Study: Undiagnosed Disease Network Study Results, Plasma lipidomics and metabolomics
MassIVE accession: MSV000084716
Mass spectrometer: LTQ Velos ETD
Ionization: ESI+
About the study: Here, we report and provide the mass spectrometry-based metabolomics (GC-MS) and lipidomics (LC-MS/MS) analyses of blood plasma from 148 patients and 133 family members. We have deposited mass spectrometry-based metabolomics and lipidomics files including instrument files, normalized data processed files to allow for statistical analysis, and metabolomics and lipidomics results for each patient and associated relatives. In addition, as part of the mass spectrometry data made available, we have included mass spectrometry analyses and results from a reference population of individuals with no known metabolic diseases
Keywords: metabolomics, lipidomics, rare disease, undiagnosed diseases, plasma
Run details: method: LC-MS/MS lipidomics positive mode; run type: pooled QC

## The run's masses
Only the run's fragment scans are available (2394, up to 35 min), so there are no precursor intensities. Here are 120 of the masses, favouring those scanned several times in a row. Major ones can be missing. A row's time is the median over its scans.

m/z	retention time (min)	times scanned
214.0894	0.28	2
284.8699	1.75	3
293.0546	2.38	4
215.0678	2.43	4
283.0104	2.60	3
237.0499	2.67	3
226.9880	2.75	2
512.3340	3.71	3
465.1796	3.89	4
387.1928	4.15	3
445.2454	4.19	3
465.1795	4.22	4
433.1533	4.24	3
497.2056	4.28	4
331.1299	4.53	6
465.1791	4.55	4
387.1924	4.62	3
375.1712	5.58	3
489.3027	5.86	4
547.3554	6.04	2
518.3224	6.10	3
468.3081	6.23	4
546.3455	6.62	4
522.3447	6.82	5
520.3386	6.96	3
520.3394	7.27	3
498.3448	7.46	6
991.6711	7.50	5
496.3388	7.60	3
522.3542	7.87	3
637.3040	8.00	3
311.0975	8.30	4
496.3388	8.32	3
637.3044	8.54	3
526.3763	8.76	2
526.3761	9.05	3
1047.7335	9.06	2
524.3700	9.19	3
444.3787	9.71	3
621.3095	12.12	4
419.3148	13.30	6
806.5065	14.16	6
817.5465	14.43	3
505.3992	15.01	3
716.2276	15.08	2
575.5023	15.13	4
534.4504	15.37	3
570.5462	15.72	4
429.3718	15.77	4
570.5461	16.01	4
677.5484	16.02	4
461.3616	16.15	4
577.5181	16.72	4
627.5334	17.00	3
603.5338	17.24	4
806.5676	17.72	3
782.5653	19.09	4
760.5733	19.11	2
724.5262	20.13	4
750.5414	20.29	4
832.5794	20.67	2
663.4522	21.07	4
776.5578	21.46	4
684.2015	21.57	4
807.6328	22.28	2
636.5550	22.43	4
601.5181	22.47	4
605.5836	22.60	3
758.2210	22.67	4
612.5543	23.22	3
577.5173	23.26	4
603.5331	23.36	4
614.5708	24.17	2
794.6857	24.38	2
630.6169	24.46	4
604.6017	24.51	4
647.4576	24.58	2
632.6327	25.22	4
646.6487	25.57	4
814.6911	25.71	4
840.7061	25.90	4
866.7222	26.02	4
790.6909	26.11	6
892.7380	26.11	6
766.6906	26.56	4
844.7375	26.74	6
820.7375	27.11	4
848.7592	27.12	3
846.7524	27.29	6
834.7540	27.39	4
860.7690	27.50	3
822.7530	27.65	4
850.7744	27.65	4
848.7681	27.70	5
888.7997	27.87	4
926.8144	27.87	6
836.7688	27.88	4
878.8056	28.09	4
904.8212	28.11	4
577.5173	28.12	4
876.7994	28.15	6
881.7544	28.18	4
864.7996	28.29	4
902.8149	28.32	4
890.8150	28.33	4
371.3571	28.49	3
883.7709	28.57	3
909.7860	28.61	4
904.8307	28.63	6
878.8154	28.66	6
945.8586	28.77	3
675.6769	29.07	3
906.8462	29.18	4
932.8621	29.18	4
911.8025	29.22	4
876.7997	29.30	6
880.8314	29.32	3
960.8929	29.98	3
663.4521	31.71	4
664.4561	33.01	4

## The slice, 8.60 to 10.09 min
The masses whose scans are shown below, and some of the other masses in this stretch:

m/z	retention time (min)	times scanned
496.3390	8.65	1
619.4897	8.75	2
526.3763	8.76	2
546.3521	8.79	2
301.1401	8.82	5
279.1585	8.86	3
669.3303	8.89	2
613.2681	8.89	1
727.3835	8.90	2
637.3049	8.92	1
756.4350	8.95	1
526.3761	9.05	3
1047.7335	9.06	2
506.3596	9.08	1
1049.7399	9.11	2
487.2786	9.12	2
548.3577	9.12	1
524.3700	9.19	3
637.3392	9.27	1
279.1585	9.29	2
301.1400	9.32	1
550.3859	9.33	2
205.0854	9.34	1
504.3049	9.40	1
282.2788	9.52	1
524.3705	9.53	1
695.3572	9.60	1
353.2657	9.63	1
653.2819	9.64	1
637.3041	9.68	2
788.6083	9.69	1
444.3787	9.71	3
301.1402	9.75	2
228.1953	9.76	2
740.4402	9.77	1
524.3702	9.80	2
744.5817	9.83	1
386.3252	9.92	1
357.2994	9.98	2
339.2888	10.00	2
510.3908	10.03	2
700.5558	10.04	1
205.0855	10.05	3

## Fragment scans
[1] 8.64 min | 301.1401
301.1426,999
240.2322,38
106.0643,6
Ion formula probably C16H22NaO4+. This scan alone may not settle the call.

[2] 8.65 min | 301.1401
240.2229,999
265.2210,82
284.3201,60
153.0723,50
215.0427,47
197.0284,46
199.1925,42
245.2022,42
Ion formula probably C16H22NaO4+. This scan alone may not settle the call.

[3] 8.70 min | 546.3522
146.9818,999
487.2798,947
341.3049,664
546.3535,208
Likely the lipid LPC 18:0 (C26H54NO7P, [M+Na]+).
Peak assignments: 146.9818 C2H5NaO4P+; 341.3049 C21H41O3+; 487.2798 C23H45NaO7P+ loss of C3H9N; 546.3535 precursor

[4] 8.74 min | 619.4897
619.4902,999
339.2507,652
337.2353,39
Ion formula probably C36H68NaO6+. This scan alone may not settle the call.
Peak assignments: 337.2353 C18H34NaO4+; 339.2507 C18H36NaO4+; 619.4902 precursor

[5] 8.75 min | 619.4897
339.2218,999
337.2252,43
Ion formula probably C36H68NaO6+. This scan alone may not settle the call. Much of the strong signal is not assigned to this ion.

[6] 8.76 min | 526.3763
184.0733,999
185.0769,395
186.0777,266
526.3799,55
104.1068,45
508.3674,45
Ion formula probably C26H55NO7P+. The selected precursor is its M+2 isotope peak.

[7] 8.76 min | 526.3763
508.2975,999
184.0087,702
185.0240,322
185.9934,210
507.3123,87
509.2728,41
Ion formula probably C26H55NO7P+. The selected precursor is its M+2 isotope peak.

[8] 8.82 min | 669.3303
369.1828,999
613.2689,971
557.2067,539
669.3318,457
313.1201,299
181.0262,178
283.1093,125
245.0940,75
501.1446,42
Neutral losses: C4H8 to 613.2689. Ranked ion formulas (unconfirmed): C34H55O9P2+, score 0.23. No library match.

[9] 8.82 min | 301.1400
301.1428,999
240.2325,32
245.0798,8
Ion formula C16H22NaO4+; adduct and structure open. This scan alone may not settle the call.

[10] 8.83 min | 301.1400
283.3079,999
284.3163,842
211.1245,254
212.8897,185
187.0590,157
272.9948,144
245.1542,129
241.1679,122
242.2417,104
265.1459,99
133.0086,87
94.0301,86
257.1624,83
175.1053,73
Ion formula probably C16H22NaO4+. This scan alone may not settle the call.

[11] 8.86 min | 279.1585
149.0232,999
Tentatively Dibutyl phthalate, CCCCOC(=O)c1ccccc1C(=O)OCCCC or a related isomer (C16H22O4, [M+H]+). Likely class: Benzene and substituted derivatives.
Peak assignments: 149.0232 C8H5O3+ loss of C8H18O

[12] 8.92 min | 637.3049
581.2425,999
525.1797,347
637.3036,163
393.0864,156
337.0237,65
Neutral losses: C4H8 to 581.2425. Ranked ion formulas (unconfirmed): C33H51O8P2+, score 0.12. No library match.

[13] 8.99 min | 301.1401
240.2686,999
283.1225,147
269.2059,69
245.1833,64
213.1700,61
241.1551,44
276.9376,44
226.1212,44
Ion formula probably C16H22NaO4+. This scan alone may not settle the call.

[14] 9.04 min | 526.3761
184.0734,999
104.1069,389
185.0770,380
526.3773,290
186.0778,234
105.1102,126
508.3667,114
Ion formula C26H55NO7P+; adduct and structure open. Likely class: Glycerophospholipids. The selected precursor is its M+2 isotope peak.

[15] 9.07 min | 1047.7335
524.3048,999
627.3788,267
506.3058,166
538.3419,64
Ion formula probably C52H109N2O14P2+. This scan alone may not settle the call. Much of the strong signal is not assigned to this ion.

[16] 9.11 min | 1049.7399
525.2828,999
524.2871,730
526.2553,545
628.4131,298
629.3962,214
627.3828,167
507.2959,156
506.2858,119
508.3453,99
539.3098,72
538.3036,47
Ion formula probably C52H109N2O14P2+. The selected precursor is its M+2 isotope peak.

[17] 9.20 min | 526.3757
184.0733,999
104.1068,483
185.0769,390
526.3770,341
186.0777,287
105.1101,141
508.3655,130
Ion formula probably C26H55NO7P+. The selected precursor is its M+2 isotope peak.

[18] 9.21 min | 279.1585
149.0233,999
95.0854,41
Tentatively Dibutyl phthalate, CCCCOC(=O)c1ccccc1C(=O)OCCCC or a related isomer (C16H22O4, [M+H]+). Likely class: Benzene and substituted derivatives.
Peak assignments: 95.0854 C7H11+ loss of C9H12O4; 149.0233 C8H5O3+ loss of C8H18O

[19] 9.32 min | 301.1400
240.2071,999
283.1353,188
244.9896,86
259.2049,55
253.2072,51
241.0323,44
Ion formula C16H22NaO4+; adduct and structure open. This ion alone may not settle the call.

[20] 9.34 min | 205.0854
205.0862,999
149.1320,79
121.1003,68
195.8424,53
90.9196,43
Ion formula probably C12H13O3+. This scan alone may not settle the call.

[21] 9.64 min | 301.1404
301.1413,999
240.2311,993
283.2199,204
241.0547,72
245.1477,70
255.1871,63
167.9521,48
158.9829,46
Ion formula C16H22NaO4+; adduct and structure open. This ion alone may not settle the call.

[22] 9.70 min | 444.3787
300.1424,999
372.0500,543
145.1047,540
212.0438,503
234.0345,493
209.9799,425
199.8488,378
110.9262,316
Reads as siloxane background ion. This scan alone may not settle the call.

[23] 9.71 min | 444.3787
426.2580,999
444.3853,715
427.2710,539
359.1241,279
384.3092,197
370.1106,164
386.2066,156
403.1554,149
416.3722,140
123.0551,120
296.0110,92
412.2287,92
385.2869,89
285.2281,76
Reads as siloxane background ion. This scan alone may not settle the call.

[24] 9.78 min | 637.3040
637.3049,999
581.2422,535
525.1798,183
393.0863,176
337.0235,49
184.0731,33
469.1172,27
Tentatively CC(C)(C)c1ccc(OP2(=O)OCC3(CO2)COP(=O)(Oc2ccc(C(C)(C)C)cc2C(C)(C)C)OC3)c(C(C)(C)C)c1 (C33H50O8P2, [M+H]+). This scan alone may not settle the call.
Candidates for C33H50O8P2 [M+H]+, with the chance of each: CC(C)(C)c1ccc(OP2(=O)OCC3(CO2)COP(=O)(Oc2ccc(C(C)(C)C)cc2C(C)(C)C)OC3)c(C(C)(C)C)c1: 60%; not listed: 40%
Peak assignments: 337.0235 C11H15O8P2+; 393.0863 C15H23O8P2+; 469.1172 C21H27O8P2+ loss of C12H24; 525.1798 C25H35O8P2+ loss of C8H16; 581.2422 C29H43O8P2+ loss of C4H8; 637.3049 precursor

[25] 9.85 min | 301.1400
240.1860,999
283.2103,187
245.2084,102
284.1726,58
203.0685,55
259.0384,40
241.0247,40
Ion formula C16H22NaO4+; adduct and structure open. This ion alone may not settle the call.

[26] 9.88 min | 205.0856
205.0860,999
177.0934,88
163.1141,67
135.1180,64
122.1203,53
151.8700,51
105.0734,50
Ion formula probably C12H13O3+. This scan alone may not settle the call.

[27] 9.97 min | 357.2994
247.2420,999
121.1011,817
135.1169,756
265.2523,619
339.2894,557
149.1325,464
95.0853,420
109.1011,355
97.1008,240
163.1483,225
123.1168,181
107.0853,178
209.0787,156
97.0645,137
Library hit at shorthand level: MG 18:1 | C21H40O4 | [M+H]+. Belongs to monoacylglycerol.
Peak assignments: 95.0853 C7H11+; 97.0645 C6H9O+; 97.1008 C7H13+; 107.0853 C8H11+; 109.1011 C8H13+; 121.1011 C9H13+; 123.1168 C9H15+; 135.1169 C10H15+; 149.1325 C11H17+; 163.1483 C12H19+; 247.2420 C18H31+; 265.2523 C18H33O+ loss of C3H8O3; 339.2894 C21H39O3+ loss of H2O

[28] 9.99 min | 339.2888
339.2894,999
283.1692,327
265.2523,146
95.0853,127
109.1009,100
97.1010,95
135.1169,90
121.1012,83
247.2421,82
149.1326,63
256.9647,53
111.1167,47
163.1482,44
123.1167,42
Appears at about the same time as scan 27, and together they fit one molecule, C21H40O4, as [M+H]+ there and [M+H-H2O]+ here. So this ion is probably C21H39O3+.
Peak assignments: 95.0853 C7H11+; 97.1010 C7H13+; 109.1009 C8H13+; 111.1167 C8H15+; 121.1012 C9H13+; 123.1167 C9H15+; 135.1169 C10H15+; 149.1326 C11H17+ loss of C10H22O3; 163.1482 C12H19+ loss of C9H20O3; 247.2421 C18H31+ loss of C3H8O3; 265.2523 C18H33O+ loss of C3H6O2; 339.2894 precursor

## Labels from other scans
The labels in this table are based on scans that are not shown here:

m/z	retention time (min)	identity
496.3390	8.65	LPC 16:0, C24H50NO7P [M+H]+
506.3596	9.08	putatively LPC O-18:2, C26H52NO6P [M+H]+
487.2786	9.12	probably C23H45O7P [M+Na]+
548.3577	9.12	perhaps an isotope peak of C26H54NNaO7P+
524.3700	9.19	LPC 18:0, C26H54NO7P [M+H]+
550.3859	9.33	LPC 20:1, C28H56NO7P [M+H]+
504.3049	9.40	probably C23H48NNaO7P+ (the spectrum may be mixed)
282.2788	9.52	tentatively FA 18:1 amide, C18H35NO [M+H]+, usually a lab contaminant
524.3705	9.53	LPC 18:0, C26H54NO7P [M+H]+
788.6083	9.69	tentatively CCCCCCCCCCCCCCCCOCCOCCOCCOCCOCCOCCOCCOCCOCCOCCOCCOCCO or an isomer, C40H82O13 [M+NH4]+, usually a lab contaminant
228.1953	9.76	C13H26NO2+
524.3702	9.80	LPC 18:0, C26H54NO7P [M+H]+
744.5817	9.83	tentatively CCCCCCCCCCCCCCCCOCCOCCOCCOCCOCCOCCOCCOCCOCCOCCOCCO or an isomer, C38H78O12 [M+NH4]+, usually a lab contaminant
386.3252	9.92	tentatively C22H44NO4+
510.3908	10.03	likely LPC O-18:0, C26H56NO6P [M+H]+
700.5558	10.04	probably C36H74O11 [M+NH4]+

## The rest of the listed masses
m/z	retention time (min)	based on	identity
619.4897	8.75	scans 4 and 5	tentatively C36H68NaO6+
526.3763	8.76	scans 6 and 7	perhaps an isotope peak of C26H55NO7P+
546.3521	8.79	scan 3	likely LPC 18:0, C26H54NO7P [M+Na]+
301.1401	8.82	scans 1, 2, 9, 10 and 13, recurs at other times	tentatively C16H22NaO4+ (perhaps background, or a peak's tail)
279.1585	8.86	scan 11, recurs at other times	tentatively Dibutyl phthalate or an isomer, C16H22O4 [M+H]+, usually a lab contaminant (perhaps background, or a peak's tail)
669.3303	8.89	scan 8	unknown
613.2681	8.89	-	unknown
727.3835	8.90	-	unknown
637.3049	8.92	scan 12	unknown
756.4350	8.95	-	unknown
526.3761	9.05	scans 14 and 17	perhaps an isotope peak of C26H55NO7P+
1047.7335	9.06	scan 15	tentatively C52H109N2O14P2+ (the spectrum may be mixed)
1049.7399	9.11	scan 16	perhaps an isotope peak of C52H109N2O14P2+
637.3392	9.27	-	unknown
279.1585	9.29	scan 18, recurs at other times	tentatively Dibutyl phthalate or an isomer, C16H22O4 [M+H]+, usually a lab contaminant (perhaps background, or a peak's tail)
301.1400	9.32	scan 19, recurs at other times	probably C16H22NaO4+ (perhaps background, or a peak's tail)
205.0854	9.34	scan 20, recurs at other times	tentatively C12H13O3+ (perhaps background, or a peak's tail)
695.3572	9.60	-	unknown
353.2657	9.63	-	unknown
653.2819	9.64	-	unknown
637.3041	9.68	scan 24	tentatively CC(C)(C)c1ccc(OP2(=O)OCC3(CO2)COP(=O)(Oc2ccc(C(C)(C)C)cc2C(C)(C)C)OC3)c(C(C)(C)C)c1, C33H50O8P2 [M+H]+, usually a lab contaminant
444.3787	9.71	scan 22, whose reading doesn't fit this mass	unknown
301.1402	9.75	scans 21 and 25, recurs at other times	probably C16H22NaO4+ (perhaps background, or a peak's tail)
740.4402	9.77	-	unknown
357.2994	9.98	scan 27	putatively MG 18:1, C21H40O4 [M+H]+
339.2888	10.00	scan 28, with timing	probably [M+H-H2O]+ of the molecule that gives 357.2994 (putatively MG 18:1)
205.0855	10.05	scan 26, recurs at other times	tentatively C12H13O3+ (perhaps background, or a peak's tail)

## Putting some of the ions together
- At 9.98 min, 2 masses probably come from one molecule, putatively MG 18:1 (C21H40O4): 357.2994 [M+H]+ and 339.2888 [M+H-H2O]+.